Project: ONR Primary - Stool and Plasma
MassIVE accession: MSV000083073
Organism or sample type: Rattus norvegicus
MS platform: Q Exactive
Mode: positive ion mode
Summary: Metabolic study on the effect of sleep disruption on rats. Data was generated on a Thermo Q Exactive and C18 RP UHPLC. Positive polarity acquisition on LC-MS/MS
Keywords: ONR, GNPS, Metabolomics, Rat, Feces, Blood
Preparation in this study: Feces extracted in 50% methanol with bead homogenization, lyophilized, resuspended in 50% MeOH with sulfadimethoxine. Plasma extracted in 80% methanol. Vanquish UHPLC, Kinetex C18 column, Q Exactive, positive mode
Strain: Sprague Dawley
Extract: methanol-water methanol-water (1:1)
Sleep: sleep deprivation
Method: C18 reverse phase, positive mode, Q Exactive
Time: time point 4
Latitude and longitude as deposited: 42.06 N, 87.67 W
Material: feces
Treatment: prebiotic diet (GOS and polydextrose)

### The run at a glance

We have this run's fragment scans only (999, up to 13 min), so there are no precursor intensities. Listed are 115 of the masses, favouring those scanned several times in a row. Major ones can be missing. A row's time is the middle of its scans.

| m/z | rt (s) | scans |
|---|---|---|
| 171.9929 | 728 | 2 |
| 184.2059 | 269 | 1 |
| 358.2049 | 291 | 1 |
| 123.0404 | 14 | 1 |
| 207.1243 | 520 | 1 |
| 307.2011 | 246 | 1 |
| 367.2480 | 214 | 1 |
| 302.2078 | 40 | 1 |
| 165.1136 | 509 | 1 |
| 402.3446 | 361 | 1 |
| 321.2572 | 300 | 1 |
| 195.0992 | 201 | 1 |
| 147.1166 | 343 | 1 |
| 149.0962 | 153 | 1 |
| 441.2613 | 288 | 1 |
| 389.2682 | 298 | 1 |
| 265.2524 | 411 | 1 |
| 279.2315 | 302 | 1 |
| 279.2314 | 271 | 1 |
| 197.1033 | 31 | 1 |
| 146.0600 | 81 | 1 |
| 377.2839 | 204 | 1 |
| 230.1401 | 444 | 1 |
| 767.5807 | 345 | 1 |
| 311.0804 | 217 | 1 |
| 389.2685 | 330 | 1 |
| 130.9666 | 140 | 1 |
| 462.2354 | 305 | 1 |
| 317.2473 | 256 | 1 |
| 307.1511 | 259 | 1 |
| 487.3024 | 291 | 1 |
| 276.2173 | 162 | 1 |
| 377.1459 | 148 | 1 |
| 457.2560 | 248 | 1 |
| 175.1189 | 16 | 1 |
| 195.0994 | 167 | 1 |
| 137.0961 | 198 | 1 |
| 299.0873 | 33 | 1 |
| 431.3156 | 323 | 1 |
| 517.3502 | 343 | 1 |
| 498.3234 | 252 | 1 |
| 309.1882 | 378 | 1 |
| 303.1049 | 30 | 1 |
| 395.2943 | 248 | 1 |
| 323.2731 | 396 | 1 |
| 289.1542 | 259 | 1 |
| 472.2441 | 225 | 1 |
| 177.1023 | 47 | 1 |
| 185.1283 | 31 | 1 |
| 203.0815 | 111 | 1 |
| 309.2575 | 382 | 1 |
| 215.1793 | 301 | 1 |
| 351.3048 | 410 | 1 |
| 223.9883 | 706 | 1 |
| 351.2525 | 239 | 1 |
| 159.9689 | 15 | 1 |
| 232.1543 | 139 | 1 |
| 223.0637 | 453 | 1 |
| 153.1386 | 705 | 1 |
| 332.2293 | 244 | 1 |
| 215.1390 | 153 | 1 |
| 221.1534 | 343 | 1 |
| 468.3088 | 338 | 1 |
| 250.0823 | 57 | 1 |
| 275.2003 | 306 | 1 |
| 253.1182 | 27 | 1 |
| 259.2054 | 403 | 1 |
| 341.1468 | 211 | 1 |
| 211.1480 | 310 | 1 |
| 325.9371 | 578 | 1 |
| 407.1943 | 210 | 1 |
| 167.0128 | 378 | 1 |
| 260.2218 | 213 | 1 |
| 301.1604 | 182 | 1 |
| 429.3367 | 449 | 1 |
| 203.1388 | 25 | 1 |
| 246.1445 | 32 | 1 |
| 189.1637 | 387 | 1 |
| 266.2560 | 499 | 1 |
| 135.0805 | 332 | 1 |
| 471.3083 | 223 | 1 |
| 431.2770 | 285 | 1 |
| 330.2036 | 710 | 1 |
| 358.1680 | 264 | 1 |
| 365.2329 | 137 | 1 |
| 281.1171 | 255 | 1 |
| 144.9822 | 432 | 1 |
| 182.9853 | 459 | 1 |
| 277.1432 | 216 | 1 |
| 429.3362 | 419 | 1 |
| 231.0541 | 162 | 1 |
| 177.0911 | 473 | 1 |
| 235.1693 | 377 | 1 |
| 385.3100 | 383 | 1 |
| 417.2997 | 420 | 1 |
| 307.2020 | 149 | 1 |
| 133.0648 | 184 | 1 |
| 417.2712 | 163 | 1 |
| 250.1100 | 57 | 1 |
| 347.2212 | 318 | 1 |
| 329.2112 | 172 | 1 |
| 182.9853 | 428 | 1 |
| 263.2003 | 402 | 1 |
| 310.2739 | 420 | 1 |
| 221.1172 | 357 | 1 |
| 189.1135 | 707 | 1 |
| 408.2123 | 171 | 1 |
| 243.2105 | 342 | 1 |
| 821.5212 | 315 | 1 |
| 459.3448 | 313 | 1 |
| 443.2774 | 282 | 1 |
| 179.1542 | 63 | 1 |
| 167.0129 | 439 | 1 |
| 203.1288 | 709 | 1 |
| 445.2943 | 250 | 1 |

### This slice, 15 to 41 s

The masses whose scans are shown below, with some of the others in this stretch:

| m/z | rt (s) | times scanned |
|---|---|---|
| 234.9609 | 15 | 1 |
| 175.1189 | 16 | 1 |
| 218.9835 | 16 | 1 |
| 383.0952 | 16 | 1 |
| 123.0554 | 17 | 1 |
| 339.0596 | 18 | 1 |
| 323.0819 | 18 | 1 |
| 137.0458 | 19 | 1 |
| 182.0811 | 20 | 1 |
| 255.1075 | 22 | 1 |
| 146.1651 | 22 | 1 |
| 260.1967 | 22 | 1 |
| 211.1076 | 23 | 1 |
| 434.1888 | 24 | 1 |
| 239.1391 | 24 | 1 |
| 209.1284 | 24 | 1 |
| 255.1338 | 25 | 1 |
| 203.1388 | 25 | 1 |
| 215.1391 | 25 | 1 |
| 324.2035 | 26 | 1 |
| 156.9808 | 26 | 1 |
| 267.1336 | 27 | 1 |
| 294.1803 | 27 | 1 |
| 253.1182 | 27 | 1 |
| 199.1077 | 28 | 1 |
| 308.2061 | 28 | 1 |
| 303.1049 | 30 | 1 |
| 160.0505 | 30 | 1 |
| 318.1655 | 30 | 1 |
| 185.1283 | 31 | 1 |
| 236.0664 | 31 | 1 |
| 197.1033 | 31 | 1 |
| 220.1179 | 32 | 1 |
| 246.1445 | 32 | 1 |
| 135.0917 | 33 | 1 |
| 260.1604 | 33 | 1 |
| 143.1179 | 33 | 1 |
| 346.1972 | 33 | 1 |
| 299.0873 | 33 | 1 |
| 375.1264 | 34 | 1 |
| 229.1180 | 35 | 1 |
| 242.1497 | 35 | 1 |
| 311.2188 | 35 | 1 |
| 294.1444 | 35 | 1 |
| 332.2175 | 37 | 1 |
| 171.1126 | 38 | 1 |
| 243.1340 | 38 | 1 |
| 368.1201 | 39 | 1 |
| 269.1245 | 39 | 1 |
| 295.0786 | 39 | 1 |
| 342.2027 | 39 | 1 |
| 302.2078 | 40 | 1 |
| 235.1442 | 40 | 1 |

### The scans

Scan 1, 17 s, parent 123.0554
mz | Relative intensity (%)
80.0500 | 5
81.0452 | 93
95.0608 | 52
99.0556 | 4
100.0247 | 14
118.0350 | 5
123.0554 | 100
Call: Composition C6H7N2O+; not identified further. Estimated probability 1.00. Likely class: Azoles.
Peak formulas, by exact mass: m/z 80.0500 C5H6N+ | m/z 81.0452 C4H5N2+ | m/z 95.0608 C5H7N2+ | m/z 123.0554 precursor

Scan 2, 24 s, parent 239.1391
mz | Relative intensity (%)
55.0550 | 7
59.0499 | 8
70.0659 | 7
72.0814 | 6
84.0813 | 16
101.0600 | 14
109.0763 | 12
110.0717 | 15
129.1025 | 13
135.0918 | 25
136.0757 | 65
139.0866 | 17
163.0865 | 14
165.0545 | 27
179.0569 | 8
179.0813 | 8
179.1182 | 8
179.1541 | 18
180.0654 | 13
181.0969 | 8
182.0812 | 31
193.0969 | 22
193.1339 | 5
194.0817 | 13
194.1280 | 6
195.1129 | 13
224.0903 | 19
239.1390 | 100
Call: Composition C12H19N2O3+; not identified further. Estimated probability 0.94.
Peak formulas, by exact mass: m/z 55.0550 C4H7+ | m/z 59.0499 C3H7O+ | m/z 70.0659 C4H8N+ | m/z 72.0814 C4H10N+ | m/z 84.0813 C5H10N+ | m/z 101.0600 C5H9O2+ | m/z 109.0763 C6H9N2+ | m/z 129.1025 C6H13N2O+ | m/z 135.0918 C8H11N2+ | m/z 136.0757 C8H10NO+ | m/z 139.0866 C7H11N2O+ | m/z 163.0865 C9H11N2O+ | m/z 165.0545 C9H9O3+ | m/z 179.0813 C9H11N2O2+ | m/z 179.1182 C10H15N2O+ | m/z 180.0654 C9H10NO3+ | m/z 181.0969 C9H13N2O2+ | m/z 182.0812 C9H12NO3+ | m/z 193.0969 C10H13N2O2+ | m/z 193.1339 C11H17N2O+ | m/z 194.0817 C10H12NO3+ | m/z 195.1129 C10H15N2O2+ | m/z 239.1390 precursor

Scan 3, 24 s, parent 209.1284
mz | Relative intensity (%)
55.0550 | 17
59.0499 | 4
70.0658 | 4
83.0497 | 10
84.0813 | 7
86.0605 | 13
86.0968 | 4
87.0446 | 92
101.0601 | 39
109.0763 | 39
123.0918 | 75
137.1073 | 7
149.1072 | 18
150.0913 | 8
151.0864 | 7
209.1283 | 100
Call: Composition C11H17N2O2+; not identified further. Estimated probability 0.97.
Peak formulas, by exact mass: m/z 55.0550 C4H7+ | m/z 59.0499 C3H7O+ | m/z 70.0658 C4H8N+ | m/z 83.0497 C5H7O+ | m/z 84.0813 C5H10N+ | m/z 86.0605 C4H8NO+ | m/z 86.0968 C5H12N+ | m/z 87.0446 C4H7O2+ | m/z 101.0601 C5H9O2+ | m/z 109.0763 C6H9N2+ | m/z 123.0918 C7H11N2+ | m/z 137.1073 C8H13N2+ | m/z 149.1072 C9H13N2+ | m/z 150.0913 C9H12NO+ | m/z 151.0864 C8H11N2O+ | m/z 209.1283 precursor

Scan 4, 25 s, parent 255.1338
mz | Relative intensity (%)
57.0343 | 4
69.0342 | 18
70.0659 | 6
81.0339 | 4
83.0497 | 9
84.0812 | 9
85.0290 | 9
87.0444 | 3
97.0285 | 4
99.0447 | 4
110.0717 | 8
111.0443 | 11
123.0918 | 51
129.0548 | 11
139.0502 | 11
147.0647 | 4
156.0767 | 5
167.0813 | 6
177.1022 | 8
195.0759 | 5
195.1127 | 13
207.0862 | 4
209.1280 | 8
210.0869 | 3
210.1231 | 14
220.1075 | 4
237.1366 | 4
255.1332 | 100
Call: C12H19N2O4+; most likely C12H18N2O4 as [M+H]+. No structure assigned. Estimated probability 0.79.
Peak formulas, by exact mass: m/z 57.0343 C3H5O+ | m/z 69.0342 C4H5O+ | m/z 70.0659 C4H8N+ | m/z 81.0339 C5H5O+ | m/z 83.0497 C5H7O+ | m/z 84.0812 C5H10N+ | m/z 85.0290 C4H5O2+ | m/z 87.0444 C4H7O2+ | m/z 97.0285 C5H5O2+ | m/z 99.0447 C5H7O2+ | m/z 111.0443 C6H7O2+ | m/z 123.0918 C7H11N2+ | m/z 129.0548 C6H9O3+ | m/z 139.0502 C6H7N2O2+ | m/z 147.0647 C6H11O4+ | m/z 167.0813 C8H11N2O2+ | m/z 177.1022 C10H13N2O+ | m/z 195.0759 C9H11N2O3+ | m/z 195.1127 C10H15N2O2+ | m/z 209.1280 C11H17N2O2+ | m/z 255.1332 precursor

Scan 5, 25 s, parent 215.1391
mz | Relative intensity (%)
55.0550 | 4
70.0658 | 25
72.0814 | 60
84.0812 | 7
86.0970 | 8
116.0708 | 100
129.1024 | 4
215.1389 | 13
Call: Neutral formula C10H18N2O3 ([M+H]+); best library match Valylproline, SMILES CC(C)C(N)C(=O)N1CCCC1C(=O)O. (Carboxylic acids and derivatives).
Peak formulas, by exact mass: m/z 55.0550 C4H7+ | m/z 70.0658 C4H8N+ pyrrolinium (proline/pyrrolidine immonium) | m/z 72.0814 C4H10N+ valine immonium | m/z 84.0812 C5H10N+ | m/z 86.0970 C5H12N+ | m/z 116.0708 C5H10NO2+ (piece *N1CCCC1C(=O)O) | m/z 129.1024 C6H13N2O+ | m/z 215.1389 precursor

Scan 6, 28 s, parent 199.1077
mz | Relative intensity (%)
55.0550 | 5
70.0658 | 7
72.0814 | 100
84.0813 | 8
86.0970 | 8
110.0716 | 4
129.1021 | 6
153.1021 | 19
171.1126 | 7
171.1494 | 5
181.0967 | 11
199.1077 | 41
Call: Composition C9H15N2O3+; not identified further. Estimated probability 0.99.
Structure candidates, most likely first: 1-[(2S)-2-amino-3-methylbutanoyl]pyrrolidine-2,5-dione, CC(C)C(N)C(=O)N1C(=O)CCC1=O as [M+H]+, p=0.10 | 2-[(2-acetamidoacetyl)amino]-3-methylbutanoic acid, CC(=O)NCC(=O)NC(C(=O)O)C(C)C as [M+H-H2O]+, p=0.03 | CC(=O)C1NC(=O)C(C(C)C)NC1=O as [M+H]+ (in silico), p=0.03 | not listed, p=0.84
Peak formulas, by exact mass: m/z 55.0550 C4H7+ | m/z 70.0658 C4H8N+ | m/z 72.0814 C4H10N+ | m/z 84.0813 C5H10N+ | m/z 86.0970 C5H12N+ | m/z 129.1021 C6H13N2O+ | m/z 153.1021 C8H13N2O+ | m/z 171.1126 C8H15N2O2+ | m/z 181.0967 C9H13N2O2+ | m/z 199.1077 precursor

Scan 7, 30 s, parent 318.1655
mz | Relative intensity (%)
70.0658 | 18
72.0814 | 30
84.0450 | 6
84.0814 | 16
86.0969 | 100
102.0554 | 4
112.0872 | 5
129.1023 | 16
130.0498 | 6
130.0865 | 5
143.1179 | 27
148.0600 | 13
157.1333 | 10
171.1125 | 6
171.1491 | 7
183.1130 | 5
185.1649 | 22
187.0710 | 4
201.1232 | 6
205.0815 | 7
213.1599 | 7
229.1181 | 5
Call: C13H24N3O6+; most likely C13H23N3O6 as [M+H]+. No structure assigned. Estimated probability 0.97. Likely class: Polypeptides.
Peak formulas, by exact mass: m/z 70.0658 C4H8N+ | m/z 72.0814 C4H10N+ | m/z 84.0450 C4H6NO+ | m/z 84.0814 C5H10N+ | m/z 86.0969 C5H12N+ | m/z 102.0554 C4H8NO2+ | m/z 112.0872 C5H10N3+ | m/z 129.1023 C6H13N2O+ | m/z 130.0498 C5H8NO3+ | m/z 130.0865 C6H12NO2+ | m/z 143.1179 C7H15N2O+ | m/z 148.0600 C5H10NO4+ | m/z 157.1333 C8H17N2O+ | m/z 171.1125 C8H15N2O2+ | m/z 171.1491 C9H19N2O+ | m/z 183.1130 C9H15N2O2+ | m/z 185.1649 C10H21N2O+ | m/z 187.0710 C7H11N2O4+ | m/z 201.1232 C9H17N2O3+ | m/z 205.0815 C7H13N2O5+ | m/z 213.1599 C11H21N2O2+ | m/z 229.1181 C10H17N2O4+

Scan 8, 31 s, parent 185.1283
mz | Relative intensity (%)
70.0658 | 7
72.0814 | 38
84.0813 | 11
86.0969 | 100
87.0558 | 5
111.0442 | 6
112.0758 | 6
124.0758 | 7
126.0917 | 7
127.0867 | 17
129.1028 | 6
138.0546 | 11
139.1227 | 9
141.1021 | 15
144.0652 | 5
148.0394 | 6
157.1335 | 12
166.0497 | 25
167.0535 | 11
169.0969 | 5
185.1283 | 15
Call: Composition C9H17N2O2+; not identified further. Estimated probability 0.98.
Peak formulas, by exact mass: m/z 70.0658 C4H8N+ | m/z 72.0814 C4H10N+ | m/z 84.0813 C5H10N+ | m/z 86.0969 C5H12N+ | m/z 87.0558 C3H7N2O+ | m/z 111.0442 C6H7O2+ | m/z 112.0758 C6H10NO+ | m/z 124.0758 C7H10NO+ | m/z 126.0917 C7H12NO+ | m/z 127.0867 C6H11N2O+ | m/z 129.1028 C6H13N2O+ | m/z 139.1227 C8H15N2+ | m/z 141.1021 C7H13N2O+ | m/z 157.1335 C8H17N2O+ | m/z 169.0969 C8H13N2O2+ | m/z 185.1283 precursor

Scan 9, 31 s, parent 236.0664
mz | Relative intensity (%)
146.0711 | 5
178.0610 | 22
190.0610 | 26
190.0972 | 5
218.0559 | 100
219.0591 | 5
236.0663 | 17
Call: C10H10N3O4+; most likely C10H9N3O4 as [M+H]+. No structure assigned. Estimated probability 0.94.
Peak formulas, by exact mass: m/z 146.0711 C8H8N3+ | m/z 178.0610 C8H8N3O2+ | m/z 190.0610 C9H8N3O2+ | m/z 218.0559 C10H8N3O3+ | m/z 236.0663 precursor

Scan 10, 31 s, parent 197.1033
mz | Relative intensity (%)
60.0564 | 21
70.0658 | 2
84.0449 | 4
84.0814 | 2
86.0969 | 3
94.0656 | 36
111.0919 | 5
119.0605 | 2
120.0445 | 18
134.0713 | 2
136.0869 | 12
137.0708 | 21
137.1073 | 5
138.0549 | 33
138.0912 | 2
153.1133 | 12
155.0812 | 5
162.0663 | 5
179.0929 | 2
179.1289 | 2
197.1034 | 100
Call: Tentative composition C8H13N4O2+. Estimated probability 0.75.
Peak formulas, by exact mass: m/z 70.0658 C4H8N+ | m/z 84.0449 C4H6NO+ | m/z 84.0814 C5H10N+ | m/z 86.0969 C5H12N+ | m/z 94.0656 C6H8N+ | m/z 111.0919 C6H11N2+ | m/z 119.0605 C7H7N2+ | m/z 120.0445 C7H6NO+ | m/z 134.0713 C7H8N3+ | m/z 136.0869 C7H10N3+ | m/z 137.0708 C7H9N2O+ | m/z 138.0549 C7H8NO2+ | m/z 153.1133 C7H13N4+ | m/z 155.0812 C7H11N2O2+ | m/z 162.0663 C8H8N3O+ | m/z 179.0929 C8H11N4O+ | m/z 197.1034 precursor

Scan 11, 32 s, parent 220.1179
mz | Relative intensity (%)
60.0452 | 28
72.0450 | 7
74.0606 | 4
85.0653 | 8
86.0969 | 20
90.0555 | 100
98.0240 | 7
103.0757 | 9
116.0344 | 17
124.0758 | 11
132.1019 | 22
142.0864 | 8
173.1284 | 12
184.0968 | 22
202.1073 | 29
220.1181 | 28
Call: Tentative: pantothenic acid (C9H17NO5, [M+H]+), CC(C)(CO)C(O)C(=O)NCCC(=O)O, or a close isomer. Compound class: Organooxygen compounds.
Peak formulas, by exact mass: m/z 72.0450 C3H6NO+ | m/z 85.0653 C5H9O+ | m/z 86.0969 C5H12N+ | m/z 90.0555 C3H8NO2+ | m/z 98.0240 C4H4NO2+ | m/z 103.0757 C5H11O2+ | m/z 116.0344 C4H6NO3+ | m/z 124.0758 C7H10NO+ | m/z 142.0864 C7H12NO2+ | m/z 184.0968 C9H14NO3+ | m/z 202.1073 C9H16NO4+ | m/z 220.1181 precursor

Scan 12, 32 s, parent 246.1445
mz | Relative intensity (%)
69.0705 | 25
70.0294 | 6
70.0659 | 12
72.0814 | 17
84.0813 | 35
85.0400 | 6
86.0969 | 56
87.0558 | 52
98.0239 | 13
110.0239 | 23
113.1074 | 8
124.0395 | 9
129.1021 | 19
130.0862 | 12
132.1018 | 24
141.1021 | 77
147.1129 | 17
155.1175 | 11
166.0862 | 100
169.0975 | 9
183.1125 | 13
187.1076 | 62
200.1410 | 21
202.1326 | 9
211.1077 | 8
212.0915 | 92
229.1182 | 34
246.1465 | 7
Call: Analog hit: aspartylleucine | CC(C)CC(NC(=O)C(N)CC(=O)O)C(=O)O | [M+H]+ | delta -0.9840 | +HN -O. 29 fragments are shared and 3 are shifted. Formula C10H19N3O4, [M+H]+. The scaffold is a hypothesis.
Peak formulas, by exact mass: m/z 69.0705 C5H9+ | m/z 70.0294 C3H4NO+ | m/z 70.0659 C4H8N+ | m/z 72.0814 C4H10N+ | m/z 84.0813 C5H10N+ | m/z 85.0400 C3H5N2O+ | m/z 86.0969 C5H12N+ | m/z 87.0558 C3H7N2O+ | m/z 98.0239 C4H4NO2+ | m/z 110.0239 C5H4NO2+ | m/z 113.1074 C6H13N2+ | m/z 124.0395 C6H6NO2+ | m/z 129.1021 C6H13N2O+ | m/z 132.1018 C6H14NO2+ | m/z 141.1021 C7H13N2O+ | m/z 155.1175 C8H15N2O+ | m/z 166.0862 C9H12NO2+ | m/z 169.0975 C8H13N2O2+ | m/z 183.1125 C9H15N2O2+ | m/z 187.1076 C8H15N2O3+ | m/z 211.1077 C10H15N2O3+ | m/z 229.1182 C10H17N2O4+ | m/z 246.1465 precursor

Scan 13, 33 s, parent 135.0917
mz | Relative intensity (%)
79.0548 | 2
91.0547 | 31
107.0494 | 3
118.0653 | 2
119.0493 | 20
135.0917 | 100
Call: Composition C8H11N2+; not identified further. Estimated probability 0.99.
Peak formulas, by exact mass: m/z 79.0548 C6H7+ | m/z 91.0547 C7H7+ | m/z 118.0653 C8H8N+ | m/z 135.0917 precursor

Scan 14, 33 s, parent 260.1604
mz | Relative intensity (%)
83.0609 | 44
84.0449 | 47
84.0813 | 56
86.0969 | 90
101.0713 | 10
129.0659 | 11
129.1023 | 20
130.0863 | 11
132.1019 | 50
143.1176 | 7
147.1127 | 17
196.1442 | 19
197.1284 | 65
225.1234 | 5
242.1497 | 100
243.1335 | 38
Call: C11H22N3O4+; most likely C11H21N3O4 as [M+H]+. No structure assigned. Estimated probability 0.97. Likely class: Carboxylic acids and derivatives.
Structure candidates for C11H21N3O4 [M+H]+, most likely first: Gln-Ile, CCC(C)C(NC(=O)C(N)CCC(N)=O)C(=O)O, p=0.10 | Gln-Leu, CC(C)CC(NC(=O)C(N)CCC(N)=O)C(=O)O, p=0.06 | not listed, p=0.84
Peak formulas, by exact mass: m/z 83.0609 C4H7N2+ | m/z 84.0449 C4H6NO+ | m/z 84.0813 C5H10N+ | m/z 86.0969 C5H12N+ | m/z 101.0713 C4H9N2O+ | m/z 129.0659 C5H9N2O2+ | m/z 129.1023 C6H13N2O+ | m/z 130.0863 C6H12NO2+ | m/z 132.1019 C6H14NO2+ | m/z 143.1176 C7H15N2O+ | m/z 147.1127 C6H15N2O2+ | m/z 196.1442 C10H18N3O+ | m/z 197.1284 C10H17N2O2+ | m/z 225.1234 C11H17N2O3+ | m/z 242.1497 C11H20N3O3+ | m/z 243.1335 C11H19N2O4+

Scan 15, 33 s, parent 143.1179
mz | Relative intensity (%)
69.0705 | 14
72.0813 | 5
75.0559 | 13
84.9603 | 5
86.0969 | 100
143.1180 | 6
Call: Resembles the [M+H]+ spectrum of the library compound (CCCCNNC(C)=O, m/z 131.1179); the precursor differs by +C. 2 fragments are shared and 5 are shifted. Formula C7H14N2O, [M+H]+. Treat the relationship as a lead only.
Peak formulas, by exact mass: m/z 69.0705 C5H9+ | m/z 72.0813 C4H10N+ | m/z 75.0559 C2H7N2O+ | m/z 86.0969 C5H12N+ | m/z 143.1180 precursor

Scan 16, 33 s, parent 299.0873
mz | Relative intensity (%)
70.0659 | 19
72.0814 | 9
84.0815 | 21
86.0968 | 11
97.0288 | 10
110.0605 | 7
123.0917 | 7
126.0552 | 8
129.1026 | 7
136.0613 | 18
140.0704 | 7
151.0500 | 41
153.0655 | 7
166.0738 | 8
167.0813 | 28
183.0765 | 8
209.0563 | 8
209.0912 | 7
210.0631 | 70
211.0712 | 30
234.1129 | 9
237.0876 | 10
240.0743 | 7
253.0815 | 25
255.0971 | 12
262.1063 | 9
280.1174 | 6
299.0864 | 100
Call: C12H15N2O7+; most likely C12H14N2O7 as [M+H]+. No structure assigned. Estimated probability 0.74.
Structure candidates for C12H14N2O7 [M+H]+, most likely first: O=C(O)C1=NC(C(=O)O)CC(C=CNC(CO)C(=O)O)=C1 (in silico), p=0.22 | not listed, p=0.78
Peak formulas, by exact mass: m/z 70.0659 C4H8N+ | m/z 72.0814 C4H10N+ | m/z 84.0815 C5H10N+ | m/z 97.0288 C5H5O2+ | m/z 110.0605 C6H8NO+ | m/z 123.0917 C7H11N2+ | m/z 126.0552 C6H8NO2+ | m/z 136.0613 C4H10NO4+ | m/z 140.0704 C7H10NO2+ | m/z 151.0500 C7H7N2O2+ | m/z 153.0655 C7H9N2O2+ | m/z 166.0738 C8H10N2O2+• | m/z 167.0813 C8H11N2O2+ | m/z 183.0765 C8H11N2O3+ | m/z 209.0563 C9H9N2O4+ | m/z 210.0631 C9H10N2O4+• | m/z 211.0712 C9H11N2O4+ | m/z 237.0876 C11H13N2O4+ | m/z 253.0815 C11H13N2O5+ | m/z 255.0971 C11H15N2O5+ | m/z 299.0864 precursor

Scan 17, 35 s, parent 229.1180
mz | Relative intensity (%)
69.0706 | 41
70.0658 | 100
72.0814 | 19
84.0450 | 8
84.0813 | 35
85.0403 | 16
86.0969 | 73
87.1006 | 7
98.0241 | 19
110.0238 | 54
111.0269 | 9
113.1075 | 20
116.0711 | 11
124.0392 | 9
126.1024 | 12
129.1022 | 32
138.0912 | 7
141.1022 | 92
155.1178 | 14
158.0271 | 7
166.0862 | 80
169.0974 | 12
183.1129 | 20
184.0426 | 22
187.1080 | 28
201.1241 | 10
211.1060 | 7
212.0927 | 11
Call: Elutes with scan 12, and the two masses fit one molecule, C10H19N3O4, as [M+H]+ there and [M+H-NH3]+ here. That would make the ion C10H17N2O4+.
Peak formulas, by exact mass: m/z 69.0706 C5H9+ | m/z 70.0658 C4H8N+ | m/z 72.0814 C4H10N+ | m/z 84.0450 C4H6NO+ | m/z 84.0813 C5H10N+ | m/z 85.0403 C3H5N2O+ | m/z 86.0969 C5H12N+ | m/z 98.0241 C4H4NO2+ | m/z 110.0238 C5H4NO2+ | m/z 113.1075 C6H13N2+ | m/z 116.0711 C5H10NO2+ | m/z 124.0392 C6H6NO2+ | m/z 129.1022 C6H13N2O+ | m/z 138.0912 C8H12NO+ | m/z 141.1022 C7H13N2O+ | m/z 155.1178 C8H15N2O+ | m/z 166.0862 C9H12NO2+ | m/z 169.0974 C8H13N2O2+ | m/z 183.1129 C9H15N2O2+ | m/z 187.1080 C8H15N2O3+ | m/z 201.1241 C9H17N2O3+ | m/z 212.0927 C10H14NO4+

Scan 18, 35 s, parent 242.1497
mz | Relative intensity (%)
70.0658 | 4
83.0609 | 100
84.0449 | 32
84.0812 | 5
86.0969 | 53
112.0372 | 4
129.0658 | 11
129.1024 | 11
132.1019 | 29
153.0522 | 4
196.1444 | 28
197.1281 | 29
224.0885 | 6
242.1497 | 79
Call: Elutes with scan 14, and together they fit one molecule, C11H21N3O4, as [M+H]+ there and [M+H-H2O]+ here. So this ion is probably C11H20N3O3+.
Peak formulas, by exact mass: m/z 70.0658 C4H8N+ | m/z 83.0609 C4H7N2+ | m/z 84.0449 C4H6NO+ | m/z 84.0812 C5H10N+ | m/z 86.0969 C5H12N+ | m/z 129.0658 C5H9N2O2+ | m/z 129.1024 C6H13N2O+ | m/z 132.1019 C6H14NO2+ | m/z 196.1444 C10H18N3O+ | m/z 197.1281 C10H17N2O2+ | m/z 242.1497 precursor

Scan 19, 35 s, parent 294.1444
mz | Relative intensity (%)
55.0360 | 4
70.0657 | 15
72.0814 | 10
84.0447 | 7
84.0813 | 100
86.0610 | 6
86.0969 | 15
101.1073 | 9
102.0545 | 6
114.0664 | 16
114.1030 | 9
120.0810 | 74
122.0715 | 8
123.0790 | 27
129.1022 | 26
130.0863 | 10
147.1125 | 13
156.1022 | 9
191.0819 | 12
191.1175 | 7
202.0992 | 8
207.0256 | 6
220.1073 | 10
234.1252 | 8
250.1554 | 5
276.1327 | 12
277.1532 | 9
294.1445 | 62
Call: Likely Phe-Gln, NC(=O)CCC(NC(=O)C(N)Cc1ccccc1)C(=O)O or a close isomer (C14H19N3O4, [M+H]+). Estimated probability 0.72. Likely class: Carboxylic acids and derivatives. A better scan would help confirm this.
Structure candidates for C14H19N3O4 [M+H]+, most likely first: Phe-Gln, NC(=O)CCC(NC(=O)C(N)Cc1ccccc1)C(=O)O, p=0.33 | not listed, p=0.67
Peak formulas, by exact mass: m/z 70.0657 C4H8N+ | m/z 72.0814 C4H10N+ | m/z 84.0447 C4H6NO+ | m/z 84.0813 C5H10N+ | m/z 86.0610 C4H8NO+ | m/z 86.0969 C5H12N+ | m/z 101.1073 C5H13N2+ | m/z 102.0545 C4H8NO2+ | m/z 114.0664 C4H8N3O+ | m/z 114.1030 C5H12N3+ | m/z 120.0810 C8H10N+ | m/z 122.0715 C6H8N3+ | m/z 123.0790 C6H9N3+• | m/z 129.1022 C6H13N2O+ | m/z 130.0863 C6H12NO2+ | m/z 147.1125 C6H15N2O2+ | m/z 156.1022 C8H14NO2+ | m/z 191.0819 C10H11N2O2+ | m/z 191.1175 C11H15N2O+ | m/z 250.1554 C13H20N3O2+ | m/z 294.1445 precursor

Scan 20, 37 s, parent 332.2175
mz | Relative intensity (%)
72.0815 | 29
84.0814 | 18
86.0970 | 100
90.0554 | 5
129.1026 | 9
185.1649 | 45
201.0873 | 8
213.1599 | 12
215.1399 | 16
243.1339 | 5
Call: C15H30N3O5+; most likely C15H29N3O5 as [M+H]+. No structure assigned. Estimated probability 0.96.
Structure candidates for C15H29N3O5 [M+H]+, most likely first: Leu-Val-Thr, CC(C)CC(N)C(=O)NC(C(=O)NC(C(=O)O)C(C)O)C(C)C, p=0.09 | Ile-Val-Thr, CCC(C)C(N)C(=O)NC(C(=O)NC(C(=O)O)C(C)O)C(C)C, p=0.03 | not listed, p=0.88
Peak formulas, by exact mass: m/z 72.0815 C4H10N+ | m/z 84.0814 C5H10N+ | m/z 86.0970 C5H12N+ | m/z 90.0554 C3H8NO2+ | m/z 129.1026 C6H13N2O+ | m/z 185.1649 C10H21N2O+ | m/z 201.0873 C8H13N2O4+ | m/z 213.1599 C11H21N2O2+ | m/z 215.1399 C10H19N2O3+ | m/z 243.1339 C11H19N2O4+

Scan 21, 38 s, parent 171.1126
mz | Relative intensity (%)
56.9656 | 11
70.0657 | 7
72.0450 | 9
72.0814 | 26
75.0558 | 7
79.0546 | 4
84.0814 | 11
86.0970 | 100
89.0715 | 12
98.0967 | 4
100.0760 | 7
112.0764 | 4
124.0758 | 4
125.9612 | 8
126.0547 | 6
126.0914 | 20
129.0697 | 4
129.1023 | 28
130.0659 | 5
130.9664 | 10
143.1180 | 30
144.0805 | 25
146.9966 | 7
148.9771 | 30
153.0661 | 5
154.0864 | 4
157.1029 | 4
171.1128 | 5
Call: Composition C8H15N2O2+; not identified further. Estimated probability 1.00.
Peak formulas, by exact mass: m/z 70.0657 C4H8N+ | m/z 72.0450 C3H6NO+ | m/z 72.0814 C4H10N+ | m/z 75.0558 C2H7N2O+ | m/z 79.0546 C6H7+ | m/z 84.0814 C5H10N+ | m/z 86.0970 C5H12N+ | m/z 89.0715 C3H9N2O+ | m/z 98.0967 C6H12N+ | m/z 100.0760 C5H10NO+ | m/z 112.0764 C6H10NO+ | m/z 124.0758 C7H10NO+ | m/z 126.0547 C6H8NO2+ | m/z 126.0914 C7H12NO+ | m/z 129.1023 C6H13N2O+ | m/z 143.1180 C7H15N2O+ | m/z 154.0864 C8H12NO2+ | m/z 171.1128 precursor

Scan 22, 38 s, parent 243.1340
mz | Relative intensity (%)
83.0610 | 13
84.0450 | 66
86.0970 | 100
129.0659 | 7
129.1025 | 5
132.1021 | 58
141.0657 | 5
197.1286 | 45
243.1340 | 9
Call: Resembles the [M+H]+ spectrum of Pyroglutamylvaline (CC(C)C(NC(=O)C1CCC(=O)N1)C(=O)O, m/z 229.1183); the precursor differs by +CH2. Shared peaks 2, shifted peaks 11. So [M+H]+ of C11H18N2O4. Reads as one more CH2 (methylated form or homolog). The scaffold is a hypothesis.
Peak formulas, by exact mass: m/z 84.0450 C4H6NO+ | m/z 86.0970 C5H12N+ | m/z 129.0659 C5H9N2O2+ | m/z 132.1021 C6H14NO2+ | m/z 197.1286 C10H17N2O2+ | m/z 243.1340 precursor

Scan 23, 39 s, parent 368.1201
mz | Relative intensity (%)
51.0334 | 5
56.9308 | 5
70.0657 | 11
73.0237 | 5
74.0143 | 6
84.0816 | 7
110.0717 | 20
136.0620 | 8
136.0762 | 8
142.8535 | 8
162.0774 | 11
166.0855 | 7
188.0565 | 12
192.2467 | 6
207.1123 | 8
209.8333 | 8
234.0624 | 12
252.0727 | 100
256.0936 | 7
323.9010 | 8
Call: C14H18N5O7+; most likely C14H17N5O7 as [M+H]+. No structure assigned. Estimated probability 0.95. Likely class: Purine nucleosides.
Structure candidates for C14H17N5O7 [M+H]+, most likely first: O=C(O)CC(Nc1ncnc2c1ncn2C1CC(O)C(CO)O1)C(=O)O (in silico), p=0.20 | not listed, p=0.80
Peak formulas, by exact mass: m/z 70.0657 C4H8N+ | m/z 84.0816 C5H10N+ | m/z 110.0717 C5H8N3+ | m/z 136.0620 C5H6N5+ | m/z 136.0762 C8H10NO+ | m/z 188.0565 C8H6N5O+ | m/z 207.1123 C11H15N2O2+ | m/z 234.0624 C9H8N5O3+ | m/z 252.0727 C9H10N5O4+ | m/z 256.0936 C10H14N3O5+

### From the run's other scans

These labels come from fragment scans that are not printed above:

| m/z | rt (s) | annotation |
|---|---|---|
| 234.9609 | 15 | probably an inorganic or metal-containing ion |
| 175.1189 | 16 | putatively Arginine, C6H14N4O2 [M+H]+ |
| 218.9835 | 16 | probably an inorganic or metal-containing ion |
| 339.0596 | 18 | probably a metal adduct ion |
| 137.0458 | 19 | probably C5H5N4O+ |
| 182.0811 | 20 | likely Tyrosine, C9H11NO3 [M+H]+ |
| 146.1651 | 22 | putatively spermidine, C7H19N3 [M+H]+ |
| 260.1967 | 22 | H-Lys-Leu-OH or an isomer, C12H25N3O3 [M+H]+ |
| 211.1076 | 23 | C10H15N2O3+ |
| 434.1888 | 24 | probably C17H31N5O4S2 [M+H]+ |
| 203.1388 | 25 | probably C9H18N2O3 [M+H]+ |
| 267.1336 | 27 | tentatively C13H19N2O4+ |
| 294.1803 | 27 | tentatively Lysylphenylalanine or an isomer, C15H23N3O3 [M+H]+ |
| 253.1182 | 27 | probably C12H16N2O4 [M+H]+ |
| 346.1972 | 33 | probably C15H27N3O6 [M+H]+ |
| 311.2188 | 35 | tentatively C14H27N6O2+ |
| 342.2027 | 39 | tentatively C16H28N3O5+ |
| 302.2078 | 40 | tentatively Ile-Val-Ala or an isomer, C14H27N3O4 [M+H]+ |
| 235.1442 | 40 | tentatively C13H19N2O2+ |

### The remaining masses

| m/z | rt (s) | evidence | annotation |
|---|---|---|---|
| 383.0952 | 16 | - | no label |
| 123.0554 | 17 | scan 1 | C6H7N2O+ |
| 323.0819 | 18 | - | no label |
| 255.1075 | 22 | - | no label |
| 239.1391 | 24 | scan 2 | C12H19N2O3+ |
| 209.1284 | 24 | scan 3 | C11H17N2O2+ |
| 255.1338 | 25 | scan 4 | probably C12H18N2O4 [M+H]+ |
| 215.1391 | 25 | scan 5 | putatively Valylproline, C10H18N2O3 [M+H]+ |
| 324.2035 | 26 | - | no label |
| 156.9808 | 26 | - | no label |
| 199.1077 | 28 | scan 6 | C9H15N2O3+ |
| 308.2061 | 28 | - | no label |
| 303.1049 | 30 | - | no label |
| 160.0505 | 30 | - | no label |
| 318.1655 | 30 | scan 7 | probably C13H23N3O6 [M+H]+ |
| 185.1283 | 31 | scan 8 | C9H17N2O2+ |
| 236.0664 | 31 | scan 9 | probably C10H9N3O4 [M+H]+ |
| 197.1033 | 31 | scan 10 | tentatively C8H13N4O2+ |
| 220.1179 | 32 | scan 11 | tentatively pantothenic acid or an isomer, C9H17NO5 [M+H]+ |
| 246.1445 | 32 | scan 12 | probably C10H19N3O4 [M+H]+ |
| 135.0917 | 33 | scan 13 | C8H11N2+ |
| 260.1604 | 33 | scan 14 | probably C11H21N3O4 [M+H]+ |
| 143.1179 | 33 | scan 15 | probably C7H14N2O [M+H]+ |
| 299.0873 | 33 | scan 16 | probably C12H14N2O7 [M+H]+ |
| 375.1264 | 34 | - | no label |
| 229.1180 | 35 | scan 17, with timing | probably [M+H-NH3]+ of the molecule that gives 246.1445 (C10H19N3O4) |
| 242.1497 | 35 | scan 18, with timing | probably [M+H-H2O]+ of the molecule that gives 260.1604 (C11H21N3O4) |
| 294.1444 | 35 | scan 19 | likely Phe-Gln or an isomer, C14H19N3O4 [M+H]+ |
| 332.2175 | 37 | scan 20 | probably C15H29N3O5 [M+H]+ |
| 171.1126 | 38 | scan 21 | C8H15N2O2+ |
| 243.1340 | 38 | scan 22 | probably C11H18N2O4 [M+H]+ |
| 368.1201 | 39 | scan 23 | probably C14H17N5O7 [M+H]+ |
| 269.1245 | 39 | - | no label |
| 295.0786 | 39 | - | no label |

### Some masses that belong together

- At 32 s, 2 masses probably come from one molecule, C10H19N3O4: 246.1445 [M+H]+ and 229.1180 [M+H-NH3]+.
- At 33 s, 2 masses probably come from one molecule, C11H21N3O4: 260.1604 [M+H]+ and 242.1497 [M+H-H2O]+.